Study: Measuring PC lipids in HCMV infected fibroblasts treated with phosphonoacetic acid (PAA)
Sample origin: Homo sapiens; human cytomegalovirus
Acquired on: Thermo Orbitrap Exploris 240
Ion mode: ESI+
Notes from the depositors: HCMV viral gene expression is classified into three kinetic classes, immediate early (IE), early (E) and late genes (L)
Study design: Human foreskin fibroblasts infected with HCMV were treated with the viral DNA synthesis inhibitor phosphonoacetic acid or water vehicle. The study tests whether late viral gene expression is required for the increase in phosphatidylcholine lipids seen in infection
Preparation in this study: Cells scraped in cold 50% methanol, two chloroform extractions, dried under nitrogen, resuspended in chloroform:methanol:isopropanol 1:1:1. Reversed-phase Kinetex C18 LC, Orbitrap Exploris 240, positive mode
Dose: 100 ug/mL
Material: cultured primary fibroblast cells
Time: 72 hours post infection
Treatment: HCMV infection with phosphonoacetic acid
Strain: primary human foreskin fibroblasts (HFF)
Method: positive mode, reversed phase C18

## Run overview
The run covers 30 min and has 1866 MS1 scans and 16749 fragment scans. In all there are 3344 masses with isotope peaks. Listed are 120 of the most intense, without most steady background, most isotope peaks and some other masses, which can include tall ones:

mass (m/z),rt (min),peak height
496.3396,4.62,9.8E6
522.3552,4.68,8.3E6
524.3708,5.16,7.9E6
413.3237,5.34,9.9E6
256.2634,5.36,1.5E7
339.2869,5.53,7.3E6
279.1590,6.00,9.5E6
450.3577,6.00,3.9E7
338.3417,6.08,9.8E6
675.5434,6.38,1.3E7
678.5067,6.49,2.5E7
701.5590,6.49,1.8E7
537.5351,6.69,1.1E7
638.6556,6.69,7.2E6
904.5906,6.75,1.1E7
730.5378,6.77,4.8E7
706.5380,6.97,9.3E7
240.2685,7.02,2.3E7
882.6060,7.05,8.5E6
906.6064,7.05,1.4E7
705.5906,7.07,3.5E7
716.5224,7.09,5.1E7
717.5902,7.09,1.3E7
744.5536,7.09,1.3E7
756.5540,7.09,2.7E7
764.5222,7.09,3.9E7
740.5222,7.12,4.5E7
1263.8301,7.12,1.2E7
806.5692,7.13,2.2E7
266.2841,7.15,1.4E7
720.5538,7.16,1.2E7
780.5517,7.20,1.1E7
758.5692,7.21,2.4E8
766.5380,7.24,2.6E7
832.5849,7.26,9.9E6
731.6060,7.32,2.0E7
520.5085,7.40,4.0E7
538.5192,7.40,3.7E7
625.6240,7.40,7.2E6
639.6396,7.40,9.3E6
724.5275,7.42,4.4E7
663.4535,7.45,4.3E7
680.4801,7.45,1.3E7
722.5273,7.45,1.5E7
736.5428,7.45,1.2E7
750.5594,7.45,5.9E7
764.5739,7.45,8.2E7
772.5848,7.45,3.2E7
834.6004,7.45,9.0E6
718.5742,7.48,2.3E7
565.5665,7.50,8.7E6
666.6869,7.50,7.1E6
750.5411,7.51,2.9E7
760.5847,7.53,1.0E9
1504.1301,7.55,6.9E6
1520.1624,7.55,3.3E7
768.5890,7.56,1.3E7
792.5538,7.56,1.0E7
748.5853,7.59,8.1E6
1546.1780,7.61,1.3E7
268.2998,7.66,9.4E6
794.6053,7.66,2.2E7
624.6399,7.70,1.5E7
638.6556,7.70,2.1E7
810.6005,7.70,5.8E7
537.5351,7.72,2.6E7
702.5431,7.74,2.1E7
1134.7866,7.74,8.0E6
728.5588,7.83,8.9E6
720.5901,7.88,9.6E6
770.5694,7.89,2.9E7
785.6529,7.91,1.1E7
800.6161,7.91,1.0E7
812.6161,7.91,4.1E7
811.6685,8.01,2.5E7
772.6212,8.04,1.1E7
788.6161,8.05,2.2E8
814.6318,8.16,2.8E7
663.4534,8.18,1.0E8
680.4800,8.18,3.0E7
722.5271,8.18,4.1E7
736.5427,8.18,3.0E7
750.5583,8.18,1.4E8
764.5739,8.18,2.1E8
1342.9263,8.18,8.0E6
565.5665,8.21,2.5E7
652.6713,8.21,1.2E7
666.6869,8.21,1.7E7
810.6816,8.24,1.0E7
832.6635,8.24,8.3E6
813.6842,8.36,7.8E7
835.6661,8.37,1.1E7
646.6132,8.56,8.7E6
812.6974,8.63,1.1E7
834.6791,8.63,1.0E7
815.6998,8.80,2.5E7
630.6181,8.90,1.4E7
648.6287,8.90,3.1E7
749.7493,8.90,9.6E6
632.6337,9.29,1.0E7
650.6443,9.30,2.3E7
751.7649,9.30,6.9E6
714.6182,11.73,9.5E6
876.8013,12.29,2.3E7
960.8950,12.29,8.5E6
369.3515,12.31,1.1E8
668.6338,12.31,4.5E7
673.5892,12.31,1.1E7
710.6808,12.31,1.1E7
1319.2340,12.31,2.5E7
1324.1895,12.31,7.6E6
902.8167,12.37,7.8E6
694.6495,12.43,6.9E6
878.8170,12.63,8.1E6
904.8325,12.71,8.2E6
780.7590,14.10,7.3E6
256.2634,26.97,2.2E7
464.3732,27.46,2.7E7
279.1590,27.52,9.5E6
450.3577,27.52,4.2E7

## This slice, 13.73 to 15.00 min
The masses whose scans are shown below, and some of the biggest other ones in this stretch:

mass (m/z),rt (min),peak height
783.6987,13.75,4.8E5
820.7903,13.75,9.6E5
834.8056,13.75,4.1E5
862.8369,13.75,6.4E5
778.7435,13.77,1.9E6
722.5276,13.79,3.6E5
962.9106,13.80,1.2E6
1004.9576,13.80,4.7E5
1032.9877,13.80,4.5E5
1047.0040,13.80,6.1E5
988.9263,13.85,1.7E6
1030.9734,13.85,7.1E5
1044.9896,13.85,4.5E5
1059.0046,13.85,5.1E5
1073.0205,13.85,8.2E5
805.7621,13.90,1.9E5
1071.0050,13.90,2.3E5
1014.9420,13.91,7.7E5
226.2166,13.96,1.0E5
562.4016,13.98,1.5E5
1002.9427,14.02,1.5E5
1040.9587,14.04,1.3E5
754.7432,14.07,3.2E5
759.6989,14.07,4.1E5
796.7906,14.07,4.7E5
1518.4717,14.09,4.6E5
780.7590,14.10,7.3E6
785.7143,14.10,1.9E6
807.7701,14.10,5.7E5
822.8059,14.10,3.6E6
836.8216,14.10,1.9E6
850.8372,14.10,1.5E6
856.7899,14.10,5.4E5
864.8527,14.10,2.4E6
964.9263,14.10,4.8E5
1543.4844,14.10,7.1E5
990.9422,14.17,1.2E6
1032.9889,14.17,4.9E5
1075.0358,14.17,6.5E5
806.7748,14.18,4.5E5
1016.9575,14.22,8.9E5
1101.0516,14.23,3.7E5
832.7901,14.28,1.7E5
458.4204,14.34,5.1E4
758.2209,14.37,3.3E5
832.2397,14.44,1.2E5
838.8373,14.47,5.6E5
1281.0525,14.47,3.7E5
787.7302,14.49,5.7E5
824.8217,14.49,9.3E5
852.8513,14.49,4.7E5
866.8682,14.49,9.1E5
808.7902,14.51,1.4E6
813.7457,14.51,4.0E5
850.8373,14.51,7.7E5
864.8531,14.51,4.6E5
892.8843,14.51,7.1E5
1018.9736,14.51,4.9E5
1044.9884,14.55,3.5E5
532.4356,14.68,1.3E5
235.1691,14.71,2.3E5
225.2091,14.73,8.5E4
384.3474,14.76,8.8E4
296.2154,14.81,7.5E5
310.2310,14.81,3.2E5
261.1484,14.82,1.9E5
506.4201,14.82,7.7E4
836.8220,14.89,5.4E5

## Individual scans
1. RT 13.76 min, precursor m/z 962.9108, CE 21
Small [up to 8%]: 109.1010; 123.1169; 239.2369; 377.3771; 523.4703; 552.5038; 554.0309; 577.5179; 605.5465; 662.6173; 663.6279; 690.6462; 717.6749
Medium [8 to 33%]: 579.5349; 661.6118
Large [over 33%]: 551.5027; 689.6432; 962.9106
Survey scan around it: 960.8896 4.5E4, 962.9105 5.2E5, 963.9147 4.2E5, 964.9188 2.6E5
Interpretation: triacylglycerol; TG 58:1; C61H116O6; [M+NH4]+. Sum composition; the individual chains are not resolved.
Peak formulas, by exact mass:
962.9106 = C61H120NO6+ (precursor)
717.6749 = C47H89O4+
689.6432 = C45H85O4+
663.6279 = C43H83O4+
661.6118 = C43H81O4+
579.5349 = C37H71O4+
577.5179 = C37H69O4+
551.5027 = C35H67O4+

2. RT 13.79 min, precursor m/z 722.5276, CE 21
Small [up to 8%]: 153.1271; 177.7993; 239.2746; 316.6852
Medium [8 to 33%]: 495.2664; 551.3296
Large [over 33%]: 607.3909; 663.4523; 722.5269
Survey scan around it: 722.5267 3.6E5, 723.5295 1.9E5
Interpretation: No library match. Tentative formulas, best first: C45H73NO4P+, score 0.20.

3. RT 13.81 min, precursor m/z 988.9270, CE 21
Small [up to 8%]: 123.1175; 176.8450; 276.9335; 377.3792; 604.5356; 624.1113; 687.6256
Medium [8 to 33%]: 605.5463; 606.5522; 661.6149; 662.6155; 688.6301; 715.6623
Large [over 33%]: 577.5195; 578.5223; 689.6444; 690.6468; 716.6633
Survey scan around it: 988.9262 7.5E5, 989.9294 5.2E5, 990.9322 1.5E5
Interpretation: triacylglycerol; TG 60:2; C63H118O6; [M+NH4]+.
Peak formulas, by exact mass:
689.6444 = C45H85O4+
577.5195 = C37H69O4+
123.1175 = C9H15+

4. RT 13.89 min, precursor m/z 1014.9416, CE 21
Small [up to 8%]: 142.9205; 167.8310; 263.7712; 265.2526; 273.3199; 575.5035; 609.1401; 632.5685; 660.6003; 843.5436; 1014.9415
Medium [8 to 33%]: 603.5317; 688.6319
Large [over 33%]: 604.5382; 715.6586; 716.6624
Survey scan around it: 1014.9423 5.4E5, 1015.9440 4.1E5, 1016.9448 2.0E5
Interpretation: triacylglycerol; TG 62:3; C65H120O6; [M+NH4]+. Sum composition; the individual chains are not resolved.
Peak formulas, by exact mass:
1014.9415 = C65H124NO6+ (precursor)
715.6586 = C47H87O4+
575.5035 = C37H67O4+
265.2526 = C18H33O+

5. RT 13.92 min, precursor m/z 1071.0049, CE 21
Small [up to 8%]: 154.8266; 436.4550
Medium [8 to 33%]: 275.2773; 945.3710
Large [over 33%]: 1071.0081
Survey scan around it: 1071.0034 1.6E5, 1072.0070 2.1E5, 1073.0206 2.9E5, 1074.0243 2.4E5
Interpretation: Best ion formula, uncertain: C69H132NO6+.

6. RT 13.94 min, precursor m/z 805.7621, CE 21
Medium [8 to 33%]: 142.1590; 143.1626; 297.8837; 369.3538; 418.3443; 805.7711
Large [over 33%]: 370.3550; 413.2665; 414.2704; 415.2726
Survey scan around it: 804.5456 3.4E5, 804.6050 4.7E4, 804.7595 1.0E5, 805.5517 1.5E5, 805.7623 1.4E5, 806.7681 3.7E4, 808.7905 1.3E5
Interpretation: Best ion formula, uncertain: C55H98NO2+. What was isolated is the M+1 isotope of that ion. The spectrum may be mixed.

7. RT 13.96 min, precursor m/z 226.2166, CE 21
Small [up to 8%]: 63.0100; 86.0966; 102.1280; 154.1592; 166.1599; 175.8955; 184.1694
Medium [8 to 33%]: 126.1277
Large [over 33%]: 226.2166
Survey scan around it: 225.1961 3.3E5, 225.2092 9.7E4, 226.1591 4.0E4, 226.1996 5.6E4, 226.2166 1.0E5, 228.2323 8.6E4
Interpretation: Composition C14H28NO+; not identified further.
Peak formulas, by exact mass:
226.2166 = C14H28NO+ (precursor)
184.1694 = C11H22NO+ (C3H6 lost)
166.1599 = C11H20N+ (C3H8O lost)
154.1592 = C10H20N+ (C4H8O lost)
126.1277 = C8H16N+
102.1280 = C6H16N+
86.0966 = C5H12N+

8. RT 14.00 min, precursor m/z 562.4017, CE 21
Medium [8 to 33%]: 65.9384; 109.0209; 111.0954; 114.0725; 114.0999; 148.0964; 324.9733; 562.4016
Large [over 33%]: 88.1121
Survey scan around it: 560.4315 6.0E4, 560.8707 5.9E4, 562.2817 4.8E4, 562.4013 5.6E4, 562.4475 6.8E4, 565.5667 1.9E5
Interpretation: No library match. No formula scored well. The spectrum may be mixed.

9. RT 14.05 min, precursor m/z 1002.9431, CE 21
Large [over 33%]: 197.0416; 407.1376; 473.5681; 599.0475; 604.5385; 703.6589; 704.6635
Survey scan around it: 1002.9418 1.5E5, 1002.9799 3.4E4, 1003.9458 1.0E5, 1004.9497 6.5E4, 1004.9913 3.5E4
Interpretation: Best ion formula, uncertain: C64H124NO6+.

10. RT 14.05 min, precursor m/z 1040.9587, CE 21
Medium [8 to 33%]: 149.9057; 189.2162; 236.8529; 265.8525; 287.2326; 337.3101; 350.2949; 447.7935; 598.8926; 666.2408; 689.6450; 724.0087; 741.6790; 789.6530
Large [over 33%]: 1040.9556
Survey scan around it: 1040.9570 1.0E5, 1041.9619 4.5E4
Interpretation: Best ion formula, uncertain: C67H126NO6+.

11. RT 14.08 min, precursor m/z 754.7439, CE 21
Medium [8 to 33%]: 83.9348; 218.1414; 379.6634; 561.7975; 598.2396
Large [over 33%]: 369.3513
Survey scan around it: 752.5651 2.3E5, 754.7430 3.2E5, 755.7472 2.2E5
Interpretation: [M+NH4]+ of CE 24:0, C51H92O2 (rule-based lipid annotation). Branching and the place of the chain on the backbone are not determined.
Peak formulas, by exact mass:
369.3513 = C27H45+

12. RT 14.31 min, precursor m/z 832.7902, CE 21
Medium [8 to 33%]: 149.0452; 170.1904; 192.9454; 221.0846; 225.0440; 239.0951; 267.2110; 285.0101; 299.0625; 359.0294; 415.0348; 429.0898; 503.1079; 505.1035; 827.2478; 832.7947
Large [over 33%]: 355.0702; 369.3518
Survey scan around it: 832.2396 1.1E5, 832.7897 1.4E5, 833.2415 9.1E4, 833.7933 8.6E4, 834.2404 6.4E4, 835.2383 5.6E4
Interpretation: Likely siloxane background ion. The spectrum may be mixed.

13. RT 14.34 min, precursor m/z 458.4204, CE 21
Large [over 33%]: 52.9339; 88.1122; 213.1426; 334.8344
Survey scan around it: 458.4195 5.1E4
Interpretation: Best ion formula, uncertain: C27H56NO4+. Much of the strong signal is not assigned to this ion.

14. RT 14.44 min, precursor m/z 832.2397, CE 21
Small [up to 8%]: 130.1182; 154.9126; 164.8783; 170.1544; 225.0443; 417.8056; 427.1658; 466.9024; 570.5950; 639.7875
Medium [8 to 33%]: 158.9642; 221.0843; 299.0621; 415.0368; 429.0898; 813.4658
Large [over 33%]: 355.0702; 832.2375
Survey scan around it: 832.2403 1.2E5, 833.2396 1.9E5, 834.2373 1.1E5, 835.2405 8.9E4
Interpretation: Likely siloxane background ion. A better scan would help confirm this.

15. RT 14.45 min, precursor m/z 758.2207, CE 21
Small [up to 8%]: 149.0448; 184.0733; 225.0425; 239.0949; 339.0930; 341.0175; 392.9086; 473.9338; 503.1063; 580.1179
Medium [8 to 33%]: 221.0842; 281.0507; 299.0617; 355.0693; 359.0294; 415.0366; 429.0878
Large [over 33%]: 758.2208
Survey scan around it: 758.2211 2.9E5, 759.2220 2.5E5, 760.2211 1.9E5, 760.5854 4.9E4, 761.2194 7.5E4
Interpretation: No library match. No formula scored well.

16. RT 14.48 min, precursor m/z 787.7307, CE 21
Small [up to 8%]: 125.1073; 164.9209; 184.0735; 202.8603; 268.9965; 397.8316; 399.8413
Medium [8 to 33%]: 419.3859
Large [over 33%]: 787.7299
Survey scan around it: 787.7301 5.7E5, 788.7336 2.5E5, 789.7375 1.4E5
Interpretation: Tentatively CCCCCCCCCCCCCCCCCCCCCCCCCC(=O)OC1CCC2(C)C(=CCC3C2CCC2(C)C(C(C)CCCC(C)C)CCC32)C1 or a related isomer (C53H96O2, [M+Na]+). A better scan would help confirm this.
Peak formulas, by exact mass:
787.7299 = C53H96NaO2+ (precursor)
419.3859 = C26H52NaO2+

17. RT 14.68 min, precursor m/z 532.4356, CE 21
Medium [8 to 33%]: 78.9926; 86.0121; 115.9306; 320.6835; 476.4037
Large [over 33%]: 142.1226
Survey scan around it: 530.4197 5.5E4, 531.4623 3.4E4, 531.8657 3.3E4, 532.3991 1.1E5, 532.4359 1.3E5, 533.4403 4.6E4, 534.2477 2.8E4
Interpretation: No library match. Tentative formulas, best first: C33H58NO4+, score 0.09. The spectrum may be mixed.

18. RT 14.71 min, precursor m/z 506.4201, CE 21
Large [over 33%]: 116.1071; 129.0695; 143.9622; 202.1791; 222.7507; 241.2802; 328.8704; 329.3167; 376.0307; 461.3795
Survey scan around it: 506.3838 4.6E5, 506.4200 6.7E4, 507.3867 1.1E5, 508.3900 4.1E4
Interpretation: Best ion formula, uncertain: C31H56NO4+. Much of the strong signal is not assigned to this ion. The spectrum may be mixed.

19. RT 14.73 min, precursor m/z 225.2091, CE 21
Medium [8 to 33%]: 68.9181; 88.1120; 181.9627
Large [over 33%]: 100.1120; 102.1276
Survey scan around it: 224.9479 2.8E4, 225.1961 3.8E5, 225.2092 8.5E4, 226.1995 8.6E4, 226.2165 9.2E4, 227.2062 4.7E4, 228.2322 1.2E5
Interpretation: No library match. No formula scored well. The spectrum may be mixed.

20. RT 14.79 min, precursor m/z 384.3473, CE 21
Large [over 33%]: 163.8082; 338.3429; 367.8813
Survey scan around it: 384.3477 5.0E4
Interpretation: Composition C23H46NO3+; not identified further.

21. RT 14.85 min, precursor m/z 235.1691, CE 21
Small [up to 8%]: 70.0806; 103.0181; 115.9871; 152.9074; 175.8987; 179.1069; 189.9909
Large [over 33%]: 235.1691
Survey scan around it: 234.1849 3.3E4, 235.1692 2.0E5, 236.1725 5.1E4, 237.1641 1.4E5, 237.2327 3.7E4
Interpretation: Best ion formula, uncertain: C15H23O2+. A better scan would help confirm this.

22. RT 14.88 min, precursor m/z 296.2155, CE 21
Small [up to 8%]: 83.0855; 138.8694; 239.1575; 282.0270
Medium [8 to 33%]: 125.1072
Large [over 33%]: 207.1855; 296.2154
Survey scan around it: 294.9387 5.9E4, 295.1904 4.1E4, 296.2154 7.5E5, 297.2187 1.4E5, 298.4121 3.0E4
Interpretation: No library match. Tentative formulas, best first: C16H30N3S+, score 0.79. Top candidate: [M+H]+ of C16H29N3S. If C16H30N3S+: peaks explained: 207.1855 C13H23N2+, 125.1072 C7H13N2+.

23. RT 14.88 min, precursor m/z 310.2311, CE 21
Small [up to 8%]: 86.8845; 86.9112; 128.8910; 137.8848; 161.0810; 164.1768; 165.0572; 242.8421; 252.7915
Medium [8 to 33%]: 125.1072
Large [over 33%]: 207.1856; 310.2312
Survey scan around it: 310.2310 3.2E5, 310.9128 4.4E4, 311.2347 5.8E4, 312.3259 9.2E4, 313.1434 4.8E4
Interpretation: Best ion formula, uncertain: C17H32N3S+.
Peak formulas, by exact mass:
310.2312 = C17H32N3S+ (precursor)
207.1856 = C13H23N2+
125.1072 = C7H13N2+

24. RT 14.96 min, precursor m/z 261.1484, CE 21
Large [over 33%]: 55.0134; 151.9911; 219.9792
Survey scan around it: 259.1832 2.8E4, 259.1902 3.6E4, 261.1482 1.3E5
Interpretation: Best ion formula, uncertain: C16H21O3+. A better scan would help confirm this.

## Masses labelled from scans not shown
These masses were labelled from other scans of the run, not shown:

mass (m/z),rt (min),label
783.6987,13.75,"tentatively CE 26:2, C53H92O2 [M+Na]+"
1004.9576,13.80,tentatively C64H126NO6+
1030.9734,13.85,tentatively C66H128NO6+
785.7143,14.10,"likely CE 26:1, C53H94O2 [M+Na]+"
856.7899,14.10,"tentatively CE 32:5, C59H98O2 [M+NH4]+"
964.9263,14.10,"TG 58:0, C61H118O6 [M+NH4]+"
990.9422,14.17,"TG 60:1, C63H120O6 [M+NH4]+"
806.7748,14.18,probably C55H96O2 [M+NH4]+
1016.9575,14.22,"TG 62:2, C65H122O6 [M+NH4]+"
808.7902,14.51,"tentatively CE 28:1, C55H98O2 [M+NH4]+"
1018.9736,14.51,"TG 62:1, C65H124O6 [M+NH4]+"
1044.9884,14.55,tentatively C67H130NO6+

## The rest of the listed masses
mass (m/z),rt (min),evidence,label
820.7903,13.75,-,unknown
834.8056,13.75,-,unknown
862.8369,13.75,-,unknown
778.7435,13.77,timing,probably [M+NH4]+ of the molecule that gives 783.6987 (tentatively CE 26:2)
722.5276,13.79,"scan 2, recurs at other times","unknown (perhaps background, or a peak's tail)"
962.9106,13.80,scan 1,"TG 58:1, C61H116O6 [M+NH4]+"
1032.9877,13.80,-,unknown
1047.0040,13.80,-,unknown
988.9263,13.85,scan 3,"TG 60:2, C63H118O6 [M+NH4]+"
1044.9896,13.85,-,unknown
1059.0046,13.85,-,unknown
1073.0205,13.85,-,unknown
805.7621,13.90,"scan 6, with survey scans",probably an isotope peak of 804.7594
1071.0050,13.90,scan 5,tentatively C69H132NO6+
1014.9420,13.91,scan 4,"TG 62:3, C65H120O6 [M+NH4]+"
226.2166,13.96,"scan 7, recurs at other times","C14H28NO+ (perhaps background, or a peak's tail)"
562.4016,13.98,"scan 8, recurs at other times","unknown (perhaps background, or a peak's tail)"
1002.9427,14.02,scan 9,tentatively C64H124NO6+
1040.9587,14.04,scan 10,tentatively C67H126NO6+
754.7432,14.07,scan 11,"CE 24:0, C51H92O2 [M+NH4]+"
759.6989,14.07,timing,probably [M+Na]+ of the molecule that gives 754.7432 (CE 24:0)
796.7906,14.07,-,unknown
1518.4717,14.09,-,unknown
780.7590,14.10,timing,probably [M+NH4]+ of the molecule that gives 785.7143 (likely CE 26:1)
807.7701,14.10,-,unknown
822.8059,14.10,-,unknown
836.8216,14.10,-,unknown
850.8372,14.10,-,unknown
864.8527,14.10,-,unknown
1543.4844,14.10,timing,probably [2M+NH4]+ of the molecule that gives 785.7143 (likely CE 26:1)
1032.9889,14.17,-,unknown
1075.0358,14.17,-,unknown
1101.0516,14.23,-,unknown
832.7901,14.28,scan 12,probably a siloxane background ion
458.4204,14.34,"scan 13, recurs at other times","tentatively C27H56NO4+ (the spectrum may be mixed) (perhaps background, or a peak's tail)"
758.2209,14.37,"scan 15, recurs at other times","unknown (perhaps background, or a peak's tail)"
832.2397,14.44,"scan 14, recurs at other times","probably a siloxane background ion (perhaps background, or a peak's tail)"
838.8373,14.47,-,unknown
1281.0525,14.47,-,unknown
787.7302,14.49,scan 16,"tentatively CCCCCCCCCCCCCCCCCCCCCCCCCC(=O)OC1CCC2(C)C(=CCC3C2CCC2(C)C(C(C)CCCC(C)C)CCC32)C1 or an isomer, C53H96O2 [M+Na]+"
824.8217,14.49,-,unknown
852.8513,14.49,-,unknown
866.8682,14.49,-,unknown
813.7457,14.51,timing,probably [M+Na]+ of the molecule that gives 808.7902 (tentatively CE 28:1)
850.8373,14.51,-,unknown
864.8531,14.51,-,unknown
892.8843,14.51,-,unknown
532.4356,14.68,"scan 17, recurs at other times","unknown (perhaps background, or a peak's tail)"
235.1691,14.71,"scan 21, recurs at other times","tentatively C15H23O2+ (perhaps background, or a peak's tail)"
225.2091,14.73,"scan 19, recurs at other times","unknown (perhaps background, or a peak's tail)"
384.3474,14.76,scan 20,probably C23H46NO3+
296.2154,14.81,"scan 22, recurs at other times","unknown (perhaps background, or a peak's tail)"
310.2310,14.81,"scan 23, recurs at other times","tentatively C17H32N3S+ (perhaps background, or a peak's tail)"
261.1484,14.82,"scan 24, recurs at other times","tentatively C16H21O3+ (perhaps background, or a peak's tail)"
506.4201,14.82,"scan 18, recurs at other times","tentatively C31H56NO4+ (the spectrum may be mixed) (perhaps background, or a peak's tail)"
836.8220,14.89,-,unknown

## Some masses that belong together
- At 13.75 min, 2 masses probably come from one molecule, tentatively CE 26:2 (C53H92O2): 783.6987 [M+Na]+ and 778.7435 [M+NH4]+.
- At 14.07 min, 2 masses probably come from one molecule, CE 24:0 (C51H92O2): 754.7432 [M+NH4]+ and 759.6989 [M+Na]+.
- At 14.10 min, 3 masses probably come from one molecule, likely CE 26:1 (C53H94O2): 785.7143 [M+Na]+, 780.7590 [M+NH4]+ and 1543.4844 [2M+NH4]+.
- At 14.51 min, 2 masses probably come from one molecule, tentatively CE 28:1 (C55H98O2): 808.7902 [M+NH4]+ and 813.7457 [M+Na]+.